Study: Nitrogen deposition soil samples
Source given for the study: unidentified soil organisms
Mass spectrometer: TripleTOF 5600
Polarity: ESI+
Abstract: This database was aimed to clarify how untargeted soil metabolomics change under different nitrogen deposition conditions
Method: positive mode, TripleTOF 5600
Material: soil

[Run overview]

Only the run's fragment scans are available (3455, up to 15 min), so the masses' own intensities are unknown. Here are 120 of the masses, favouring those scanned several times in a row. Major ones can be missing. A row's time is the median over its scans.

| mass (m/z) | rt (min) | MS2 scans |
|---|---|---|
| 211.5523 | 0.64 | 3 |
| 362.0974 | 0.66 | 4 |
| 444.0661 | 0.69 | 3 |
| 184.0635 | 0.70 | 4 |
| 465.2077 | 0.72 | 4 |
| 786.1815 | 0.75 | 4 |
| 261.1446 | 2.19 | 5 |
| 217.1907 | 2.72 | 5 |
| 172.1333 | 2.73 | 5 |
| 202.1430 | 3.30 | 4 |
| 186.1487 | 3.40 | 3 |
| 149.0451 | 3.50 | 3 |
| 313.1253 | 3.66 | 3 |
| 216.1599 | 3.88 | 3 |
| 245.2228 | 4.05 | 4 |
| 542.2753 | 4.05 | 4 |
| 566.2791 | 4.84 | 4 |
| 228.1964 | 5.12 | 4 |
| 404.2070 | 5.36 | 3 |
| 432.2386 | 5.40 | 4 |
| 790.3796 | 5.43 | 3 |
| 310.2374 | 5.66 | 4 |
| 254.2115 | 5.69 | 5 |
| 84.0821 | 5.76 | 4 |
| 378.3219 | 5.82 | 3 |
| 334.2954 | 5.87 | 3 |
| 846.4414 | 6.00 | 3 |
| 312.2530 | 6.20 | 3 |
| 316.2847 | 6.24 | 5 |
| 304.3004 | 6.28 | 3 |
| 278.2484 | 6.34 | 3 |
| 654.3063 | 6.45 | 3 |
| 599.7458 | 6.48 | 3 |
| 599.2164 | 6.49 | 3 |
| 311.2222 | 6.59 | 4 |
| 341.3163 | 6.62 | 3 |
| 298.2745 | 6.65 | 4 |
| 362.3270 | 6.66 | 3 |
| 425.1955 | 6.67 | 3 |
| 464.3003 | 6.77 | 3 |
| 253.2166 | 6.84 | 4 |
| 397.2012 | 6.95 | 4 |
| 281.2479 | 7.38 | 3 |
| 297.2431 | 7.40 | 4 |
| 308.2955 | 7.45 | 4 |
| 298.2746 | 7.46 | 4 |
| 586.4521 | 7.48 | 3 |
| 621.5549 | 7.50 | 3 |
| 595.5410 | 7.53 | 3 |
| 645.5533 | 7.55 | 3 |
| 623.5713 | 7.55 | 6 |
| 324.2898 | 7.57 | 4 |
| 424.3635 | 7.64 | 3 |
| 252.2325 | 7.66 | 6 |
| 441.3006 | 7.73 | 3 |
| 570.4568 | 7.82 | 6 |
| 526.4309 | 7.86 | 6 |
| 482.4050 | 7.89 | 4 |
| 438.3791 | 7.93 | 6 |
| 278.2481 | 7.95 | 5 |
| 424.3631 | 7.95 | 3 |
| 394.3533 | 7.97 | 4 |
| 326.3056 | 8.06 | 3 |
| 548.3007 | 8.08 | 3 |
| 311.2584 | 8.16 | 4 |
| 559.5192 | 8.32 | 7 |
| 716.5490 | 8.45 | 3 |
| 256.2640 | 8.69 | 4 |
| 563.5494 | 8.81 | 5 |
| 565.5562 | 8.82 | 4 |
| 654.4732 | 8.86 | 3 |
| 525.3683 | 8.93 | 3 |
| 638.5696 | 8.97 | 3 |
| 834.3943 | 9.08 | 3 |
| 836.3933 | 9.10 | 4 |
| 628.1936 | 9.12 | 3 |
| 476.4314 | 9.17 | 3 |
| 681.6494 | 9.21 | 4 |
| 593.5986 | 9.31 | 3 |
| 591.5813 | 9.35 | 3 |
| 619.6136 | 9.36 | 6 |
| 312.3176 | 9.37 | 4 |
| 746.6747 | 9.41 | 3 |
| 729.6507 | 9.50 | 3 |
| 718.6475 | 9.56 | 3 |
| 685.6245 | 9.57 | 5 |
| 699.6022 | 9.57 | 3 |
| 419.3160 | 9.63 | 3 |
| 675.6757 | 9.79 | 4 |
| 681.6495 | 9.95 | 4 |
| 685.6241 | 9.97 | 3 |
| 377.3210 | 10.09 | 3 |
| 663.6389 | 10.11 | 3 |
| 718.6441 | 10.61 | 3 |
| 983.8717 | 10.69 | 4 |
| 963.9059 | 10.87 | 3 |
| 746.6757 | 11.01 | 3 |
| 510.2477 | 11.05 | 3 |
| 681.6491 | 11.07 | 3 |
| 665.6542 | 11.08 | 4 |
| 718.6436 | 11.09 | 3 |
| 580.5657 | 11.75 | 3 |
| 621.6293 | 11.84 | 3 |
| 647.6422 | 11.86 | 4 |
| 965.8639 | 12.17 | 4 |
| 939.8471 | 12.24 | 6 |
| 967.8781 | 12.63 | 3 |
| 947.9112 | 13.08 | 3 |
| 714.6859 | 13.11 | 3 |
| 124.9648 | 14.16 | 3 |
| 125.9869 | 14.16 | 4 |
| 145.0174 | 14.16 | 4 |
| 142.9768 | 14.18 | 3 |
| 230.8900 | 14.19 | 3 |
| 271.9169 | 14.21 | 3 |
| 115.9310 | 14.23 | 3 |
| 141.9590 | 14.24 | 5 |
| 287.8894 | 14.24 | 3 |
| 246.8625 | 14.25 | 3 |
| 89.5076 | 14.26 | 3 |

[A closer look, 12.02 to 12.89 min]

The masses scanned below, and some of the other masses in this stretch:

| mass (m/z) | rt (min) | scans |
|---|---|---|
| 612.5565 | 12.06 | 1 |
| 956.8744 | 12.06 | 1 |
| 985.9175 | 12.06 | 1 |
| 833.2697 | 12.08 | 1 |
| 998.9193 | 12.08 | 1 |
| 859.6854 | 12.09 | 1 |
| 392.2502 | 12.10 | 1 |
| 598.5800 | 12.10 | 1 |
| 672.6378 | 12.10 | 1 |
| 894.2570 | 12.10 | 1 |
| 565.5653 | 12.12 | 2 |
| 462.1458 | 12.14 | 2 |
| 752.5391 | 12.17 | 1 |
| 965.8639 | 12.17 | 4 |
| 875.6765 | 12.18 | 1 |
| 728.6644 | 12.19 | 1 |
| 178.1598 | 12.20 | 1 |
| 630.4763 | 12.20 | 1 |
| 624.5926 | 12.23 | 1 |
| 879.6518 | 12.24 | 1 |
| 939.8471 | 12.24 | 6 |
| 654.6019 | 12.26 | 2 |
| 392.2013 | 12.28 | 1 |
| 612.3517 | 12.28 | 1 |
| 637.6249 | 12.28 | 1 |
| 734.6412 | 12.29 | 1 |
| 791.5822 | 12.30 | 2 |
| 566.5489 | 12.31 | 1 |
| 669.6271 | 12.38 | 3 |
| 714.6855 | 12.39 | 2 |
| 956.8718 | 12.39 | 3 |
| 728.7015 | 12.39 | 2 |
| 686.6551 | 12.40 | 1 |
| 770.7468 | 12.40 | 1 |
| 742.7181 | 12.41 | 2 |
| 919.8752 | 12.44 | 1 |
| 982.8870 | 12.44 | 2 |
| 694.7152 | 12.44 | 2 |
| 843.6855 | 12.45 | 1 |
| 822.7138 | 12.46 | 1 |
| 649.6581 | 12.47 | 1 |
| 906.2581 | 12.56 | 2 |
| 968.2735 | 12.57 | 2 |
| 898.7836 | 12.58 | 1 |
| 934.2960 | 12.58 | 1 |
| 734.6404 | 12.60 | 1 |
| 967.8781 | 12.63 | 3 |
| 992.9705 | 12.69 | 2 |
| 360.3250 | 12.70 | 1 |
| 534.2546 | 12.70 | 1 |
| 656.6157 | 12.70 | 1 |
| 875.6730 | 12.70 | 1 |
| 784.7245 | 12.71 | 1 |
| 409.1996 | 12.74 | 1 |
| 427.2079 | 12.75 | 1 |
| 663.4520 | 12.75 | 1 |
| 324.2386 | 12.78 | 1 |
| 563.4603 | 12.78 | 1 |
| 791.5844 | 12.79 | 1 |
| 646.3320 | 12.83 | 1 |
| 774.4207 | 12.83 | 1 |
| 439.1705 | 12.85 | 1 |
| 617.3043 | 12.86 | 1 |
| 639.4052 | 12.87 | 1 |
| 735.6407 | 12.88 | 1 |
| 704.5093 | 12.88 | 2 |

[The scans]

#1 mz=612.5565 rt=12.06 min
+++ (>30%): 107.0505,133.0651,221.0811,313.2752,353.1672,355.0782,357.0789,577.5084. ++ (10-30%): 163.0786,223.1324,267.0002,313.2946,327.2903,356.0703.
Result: Ion formula C37H74NO5+; adduct and structure open.

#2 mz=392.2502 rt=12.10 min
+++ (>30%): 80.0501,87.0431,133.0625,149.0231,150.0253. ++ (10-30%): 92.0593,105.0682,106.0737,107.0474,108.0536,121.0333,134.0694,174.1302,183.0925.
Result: Small ions: 87.0431 C4H7O2+, 80.0501 C5H6N+. Formula: undetermined. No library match.

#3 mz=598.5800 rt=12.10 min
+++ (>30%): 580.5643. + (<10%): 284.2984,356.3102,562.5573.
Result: Likely formula C37H75NO4 ([M+H]+, ion C37H76NO4+). Confidence 0.99.
Peaks:
- 562.5573 C37H72NO2+ (2 H2O lost)
- 580.5643 C37H74NO3+ (H2O lost)

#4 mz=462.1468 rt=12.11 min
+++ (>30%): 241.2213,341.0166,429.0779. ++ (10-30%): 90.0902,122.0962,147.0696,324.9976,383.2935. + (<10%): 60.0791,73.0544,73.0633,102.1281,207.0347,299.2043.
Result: Likely siloxane background ion. Confidence 0.95.

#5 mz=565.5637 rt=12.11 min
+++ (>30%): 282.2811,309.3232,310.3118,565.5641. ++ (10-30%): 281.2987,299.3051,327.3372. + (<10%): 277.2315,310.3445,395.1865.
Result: [M+H]+ of C36H72N2O2; probably N-[2-(hexadecanoylamino)ethyl]octadecanamide, CCCCCCCCCCCCCCCCCC(=O)NCCNC(=O)CCCCCCCCCCCCCCC or a near isomer. Confidence 0.73. Likely class: Fatty Acyls.
Peaks:
- 282.2811 C18H36NO+
- 299.3051 C18H39N2O+
- 310.3118 C20H40NO+
- 327.3372 C20H43N2O+
- 565.5641 C36H73N2O2+ precursor

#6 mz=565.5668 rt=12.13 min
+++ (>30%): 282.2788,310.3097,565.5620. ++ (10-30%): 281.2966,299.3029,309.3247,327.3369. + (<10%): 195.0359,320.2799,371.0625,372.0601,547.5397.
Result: Formula candidates: C36H73N2O2+, score 0.42. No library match.

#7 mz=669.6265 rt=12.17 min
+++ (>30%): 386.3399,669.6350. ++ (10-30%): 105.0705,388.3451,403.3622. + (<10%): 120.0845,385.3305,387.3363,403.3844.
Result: [M+H]+ of C44H80N2O2; a weak lead is CCCCCCCCCCCCCCCCCC(=O)NCc1cccc(CNC(=O)CCCCCCCCCCCCCCCCC)c1 or something close to it. Confidence 0.59.
Peaks:
- 105.0705 C8H9+
- 386.3399 C26H44NO+
- 387.3363 C25H43N2O+
- 669.6350 C44H81N2O2+ precursor

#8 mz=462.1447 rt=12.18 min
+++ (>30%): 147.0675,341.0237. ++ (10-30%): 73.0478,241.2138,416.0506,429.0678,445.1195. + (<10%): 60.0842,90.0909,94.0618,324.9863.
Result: Likely siloxane background ion. Confidence 0.95.

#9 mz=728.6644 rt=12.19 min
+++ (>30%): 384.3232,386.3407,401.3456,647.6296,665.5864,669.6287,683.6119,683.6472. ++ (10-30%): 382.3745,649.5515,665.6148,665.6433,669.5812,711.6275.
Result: Losses from the precursor: CH3NO to 683.6472, C2H7N to 683.6119. Formula: undetermined. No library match.

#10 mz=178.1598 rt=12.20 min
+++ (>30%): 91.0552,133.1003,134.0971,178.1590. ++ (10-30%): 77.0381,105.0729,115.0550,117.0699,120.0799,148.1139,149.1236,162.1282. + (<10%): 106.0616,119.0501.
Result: Likely formula C12H19N ([M+H]+, ion C12H20N+). Confidence 0.96.
Peaks:
- 77.0381 C6H5+ (C6H15N lost)
- 91.0552 C7H7+ (C5H13N lost)
- 120.0799 C8H10N+ (C4H10 lost)
- 133.1003 C10H13+ (C2H7N lost)
- 134.0971 C9H12N+ (C3H8 lost)
- 162.1282 C11H16N+ (CH4 lost)

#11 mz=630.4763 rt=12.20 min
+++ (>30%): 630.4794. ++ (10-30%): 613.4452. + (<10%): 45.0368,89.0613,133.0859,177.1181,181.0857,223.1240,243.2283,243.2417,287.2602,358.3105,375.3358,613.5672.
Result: Small ions: 89.0613 C4H9O2+. Commonly read as 89.0613 (polyethylene glycol unit), though other structures fit. Formula: undetermined. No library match.

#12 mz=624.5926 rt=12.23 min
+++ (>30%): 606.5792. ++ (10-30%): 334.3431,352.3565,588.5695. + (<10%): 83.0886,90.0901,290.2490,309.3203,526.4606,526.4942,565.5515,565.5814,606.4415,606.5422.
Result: A weak lead: Cer 39:1;O3, C39H77NO4, [M+H]+. Confidence 0.52.
Peaks:
- 290.2490 C19H32NO+
- 352.3565 C23H46NO+
- 565.5515 C37H73O3+ (C2H5NO lost)
- 588.5695 C39H74NO2+ (2 H2O lost)
- 606.5792 C39H76NO3+ (H2O lost)

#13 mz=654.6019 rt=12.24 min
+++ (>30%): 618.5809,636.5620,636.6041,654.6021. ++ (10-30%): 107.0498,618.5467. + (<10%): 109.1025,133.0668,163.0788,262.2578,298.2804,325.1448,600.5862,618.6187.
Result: Best ion formula, uncertain: C40H80NO5+.

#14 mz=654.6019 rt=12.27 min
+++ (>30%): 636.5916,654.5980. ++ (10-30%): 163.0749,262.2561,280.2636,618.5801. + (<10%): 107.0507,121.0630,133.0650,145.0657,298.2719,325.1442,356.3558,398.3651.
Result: Likely formula C40H79NO5 ([M+H]+, ion C40H80NO5+). Confidence 0.96.
Peaks:
- 107.0507 C7H7O+
- 133.0650 C9H9O+
- 163.0749 C10H11O2+
- 280.2636 C18H34NO+
- 356.3558 C22H46NO2+
- 618.5801 C40H76NO3+ (2 H2O lost)
- 636.5916 C40H78NO4+ (H2O lost)
- 654.5980 C40H80NO5+ precursor

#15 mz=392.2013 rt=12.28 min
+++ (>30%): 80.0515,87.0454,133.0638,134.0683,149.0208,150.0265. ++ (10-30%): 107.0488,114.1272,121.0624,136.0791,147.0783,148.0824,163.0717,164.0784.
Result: Small ions: 114.1272 C7H16N+, 87.0454 C4H7O2+. Formula: undetermined. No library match.

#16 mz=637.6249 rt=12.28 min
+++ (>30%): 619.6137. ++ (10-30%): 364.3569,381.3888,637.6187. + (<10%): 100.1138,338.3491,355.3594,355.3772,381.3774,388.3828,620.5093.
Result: Likely formula C40H80N2O3 ([M+H]+, ion C40H81N2O3+). Confidence 0.93.
Peaks:
- 355.3594 C23H47O2+
- 364.3569 C24H46NO+
- 619.6137 C40H79N2O2+ (H2O lost)
- 637.6187 C40H81N2O3+ precursor

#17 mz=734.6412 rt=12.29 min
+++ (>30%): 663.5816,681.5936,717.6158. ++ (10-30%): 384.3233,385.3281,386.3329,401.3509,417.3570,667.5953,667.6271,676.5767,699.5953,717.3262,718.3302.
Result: Losses from the precursor: NH3 to 717.6158. Formula candidates: C44H84N3O5+, score 0.29. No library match.

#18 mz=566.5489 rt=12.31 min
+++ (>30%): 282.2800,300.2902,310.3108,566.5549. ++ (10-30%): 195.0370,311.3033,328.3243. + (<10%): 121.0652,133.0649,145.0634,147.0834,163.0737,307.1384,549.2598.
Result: Likely formula C36H71NO3 ([M+H]+, ion C36H72NO3+). Confidence 0.95.
Chance of each structure for C36H71NO3 [M+H]+:
- N-hexadecanoyl-N-(2-hydroxyethyl)octadecanamide, CCCCCCCCCCCCCCCCCC(=O)N(CCO)C(=O)CCCCCCCCCCCCCCC: 0.06
- CCCCCCCCCCCCCCCCCC(=O)NCCOC(=O)CCCCCCCCCCCCCCC (in silico): 0.03
- CCCCCCCCCCCCCCCCCC(=O)OCCNC(=O)CCCCCCCCCCCCCCC (in silico): 0.03
- not listed: 0.88
Peaks:
- 121.0652 C8H9O+
- 133.0649 C9H9O+
- 282.2800 C18H36NO+
- 300.2902 C18H38NO2+
- 310.3108 C20H40NO+
- 328.3243 C20H42NO2+
- 566.5549 C36H72NO3+ precursor

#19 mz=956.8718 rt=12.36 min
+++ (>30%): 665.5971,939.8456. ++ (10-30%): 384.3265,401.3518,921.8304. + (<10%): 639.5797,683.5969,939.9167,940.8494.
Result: Losses from the precursor: NH3 to 939.8456, H2O + NH3 to 921.8304. Formula: undetermined. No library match.

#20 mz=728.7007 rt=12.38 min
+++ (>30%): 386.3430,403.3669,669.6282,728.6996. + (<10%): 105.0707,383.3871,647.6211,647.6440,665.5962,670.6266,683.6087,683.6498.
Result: Losses from the precursor: C3H9N to 669.6282. Small ions: 105.0707 C8H9+. Formula: undetermined. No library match.

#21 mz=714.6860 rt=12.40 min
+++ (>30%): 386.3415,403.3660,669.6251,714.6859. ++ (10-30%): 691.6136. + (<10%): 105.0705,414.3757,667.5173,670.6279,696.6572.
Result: Losses from the precursor: C2H7N to 669.6251. Small ions: 105.0705 C8H9+. Formula candidates: C46H88N3O2+, score 0.44. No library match.

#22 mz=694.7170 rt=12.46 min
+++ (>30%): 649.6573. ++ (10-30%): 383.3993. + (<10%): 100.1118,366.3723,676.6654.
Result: Losses from the precursor: C2H7N to 649.6573. Formula candidates: C49H92N+, score 0.12. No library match.

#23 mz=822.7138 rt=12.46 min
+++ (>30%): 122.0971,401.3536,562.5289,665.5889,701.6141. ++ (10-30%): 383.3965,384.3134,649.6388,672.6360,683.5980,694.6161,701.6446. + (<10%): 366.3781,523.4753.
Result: Small ions: 122.0971 C8H12N+. Formula: undetermined. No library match.

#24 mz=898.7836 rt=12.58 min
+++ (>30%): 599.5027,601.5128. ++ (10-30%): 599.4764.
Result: Ion formula C57H104NO6+; adduct and structure open. Confidence 0.95. Likely class: Glycerolipids.
Peaks:
- 599.5027 C39H67O4+

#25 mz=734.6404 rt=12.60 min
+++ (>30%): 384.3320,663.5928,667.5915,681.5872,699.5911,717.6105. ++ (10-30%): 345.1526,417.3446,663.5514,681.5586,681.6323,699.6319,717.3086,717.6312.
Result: Losses from the precursor: NH3 to 717.6105. Formula candidates: C44H84N3O5+, score 0.13. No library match.

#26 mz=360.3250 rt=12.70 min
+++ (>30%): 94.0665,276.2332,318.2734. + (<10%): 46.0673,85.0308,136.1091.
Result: Likely formula C24H41NO ([M+H]+, ion C24H42NO+). Confidence 0.99.
Chance of each structure for C24H41NO [M+H]+:
- CCCCCCCCCCCC(=O)Nc1c(C(C)C)cccc1C(C)C (in silico): 0.17
- not listed: 0.83
Peaks:
- 94.0665 C6H8N+
- 276.2332 C18H30NO+ (C6H12 lost)

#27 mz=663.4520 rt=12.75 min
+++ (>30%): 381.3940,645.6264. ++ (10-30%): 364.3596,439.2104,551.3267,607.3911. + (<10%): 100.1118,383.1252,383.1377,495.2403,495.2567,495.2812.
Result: Best ion formula, uncertain: C42H64O4P+. Another ion of the same compound would help confirm this.

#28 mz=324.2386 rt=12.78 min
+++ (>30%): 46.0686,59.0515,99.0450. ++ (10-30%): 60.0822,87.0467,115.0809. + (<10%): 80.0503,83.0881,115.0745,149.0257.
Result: Small ions: 80.0503 C5H6N+, 60.0822 C3H10N+. Formula: undetermined. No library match.

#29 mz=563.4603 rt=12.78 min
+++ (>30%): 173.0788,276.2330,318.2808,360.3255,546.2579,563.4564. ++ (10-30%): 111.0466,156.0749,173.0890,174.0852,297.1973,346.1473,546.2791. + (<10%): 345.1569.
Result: Formula: undetermined. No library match.

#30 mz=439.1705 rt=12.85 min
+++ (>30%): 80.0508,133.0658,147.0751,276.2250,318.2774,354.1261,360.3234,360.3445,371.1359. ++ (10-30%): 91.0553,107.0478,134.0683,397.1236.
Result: Losses from the precursor: C3H6 to 397.1236. Small ions: 91.0553 C7H7+, 80.0508 C5H6N+. Commonly read as 91.0553 (benzyl or tropylium), though other structures fit. Formula: undetermined. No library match.

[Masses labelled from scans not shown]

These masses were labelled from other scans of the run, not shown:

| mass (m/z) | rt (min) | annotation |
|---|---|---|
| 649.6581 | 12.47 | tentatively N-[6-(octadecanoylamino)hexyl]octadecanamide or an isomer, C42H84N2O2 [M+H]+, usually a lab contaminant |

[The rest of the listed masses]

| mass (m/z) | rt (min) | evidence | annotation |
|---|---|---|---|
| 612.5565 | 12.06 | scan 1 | probably C37H74NO5+ |
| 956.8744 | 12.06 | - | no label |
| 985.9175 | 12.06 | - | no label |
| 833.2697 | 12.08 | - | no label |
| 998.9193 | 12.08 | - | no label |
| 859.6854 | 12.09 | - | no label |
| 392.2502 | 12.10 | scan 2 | no label |
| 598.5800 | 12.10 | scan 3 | probably C37H75NO4 [M+H]+ |
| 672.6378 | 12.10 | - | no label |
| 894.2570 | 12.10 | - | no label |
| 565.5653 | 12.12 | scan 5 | likely N-[2-(hexadecanoylamino)ethyl]octadecanamide or an isomer, C36H72N2O2 [M+H]+, usually a lab contaminant |
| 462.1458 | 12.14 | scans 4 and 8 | probably a siloxane background ion |
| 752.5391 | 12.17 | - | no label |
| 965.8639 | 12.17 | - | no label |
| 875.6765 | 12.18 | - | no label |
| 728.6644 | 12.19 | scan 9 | no label |
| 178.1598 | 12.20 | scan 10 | probably C12H19N [M+H]+ |
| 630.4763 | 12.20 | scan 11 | no label |
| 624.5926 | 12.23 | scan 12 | tentatively Cer 39:1;O3, C39H77NO4 [M+H]+ |
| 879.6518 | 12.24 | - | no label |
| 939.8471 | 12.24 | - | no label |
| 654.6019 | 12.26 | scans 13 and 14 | probably C40H79NO5 [M+H]+ |
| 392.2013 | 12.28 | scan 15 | no label |
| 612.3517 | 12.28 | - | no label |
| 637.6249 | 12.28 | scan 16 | probably C40H80N2O3 [M+H]+ |
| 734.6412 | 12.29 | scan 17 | no label |
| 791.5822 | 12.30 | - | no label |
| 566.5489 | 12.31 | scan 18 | probably C36H71NO3 [M+H]+ |
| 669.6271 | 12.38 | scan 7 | tentatively CCCCCCCCCCCCCCCCCC(=O)NCc1cccc(CNC(=O)CCCCCCCCCCCCCCCCC)c1 or an isomer, C44H80N2O2 [M+H]+, usually a lab contaminant |
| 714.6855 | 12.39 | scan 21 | no label |
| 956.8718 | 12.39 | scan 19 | no label |
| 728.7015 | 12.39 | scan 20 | no label |
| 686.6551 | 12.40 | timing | probably [M+NH4]+ of the molecule that gives 669.6271 (C44H80N2O2), usually a lab contaminant |
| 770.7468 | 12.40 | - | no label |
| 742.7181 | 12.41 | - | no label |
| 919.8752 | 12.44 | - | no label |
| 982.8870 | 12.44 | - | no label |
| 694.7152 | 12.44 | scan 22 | no label |
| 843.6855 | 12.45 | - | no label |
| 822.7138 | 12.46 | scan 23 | no label |
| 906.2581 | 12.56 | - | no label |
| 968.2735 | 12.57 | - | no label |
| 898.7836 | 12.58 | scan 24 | C57H104NO6+ |
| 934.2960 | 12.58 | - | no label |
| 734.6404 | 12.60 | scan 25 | no label |
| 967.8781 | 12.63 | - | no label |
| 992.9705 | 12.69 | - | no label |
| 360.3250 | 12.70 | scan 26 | probably C24H41NO [M+H]+ |
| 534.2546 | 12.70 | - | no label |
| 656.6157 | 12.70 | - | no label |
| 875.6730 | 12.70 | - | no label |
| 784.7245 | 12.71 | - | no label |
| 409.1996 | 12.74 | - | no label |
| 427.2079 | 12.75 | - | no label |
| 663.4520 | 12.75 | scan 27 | tentatively C42H64O4P+ |
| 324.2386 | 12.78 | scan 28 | no label |
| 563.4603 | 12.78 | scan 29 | no label |
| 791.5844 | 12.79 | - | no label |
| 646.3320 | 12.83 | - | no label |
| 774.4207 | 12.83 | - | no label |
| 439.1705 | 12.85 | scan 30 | no label |
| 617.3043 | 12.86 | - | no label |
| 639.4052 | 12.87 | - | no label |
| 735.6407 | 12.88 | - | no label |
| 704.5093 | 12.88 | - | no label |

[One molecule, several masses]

- At 12.38 min, 2 masses probably come from one molecule, tentatively CCCCCCCCCCCCCCCCCC(=O)NCc1cccc(CNC(=O)CCCCCCCCCCCCCCCCC)c1 or an isomer (C44H80N2O2), usually a lab contaminant: 669.6271 [M+H]+ and 686.6551 [M+NH4]+.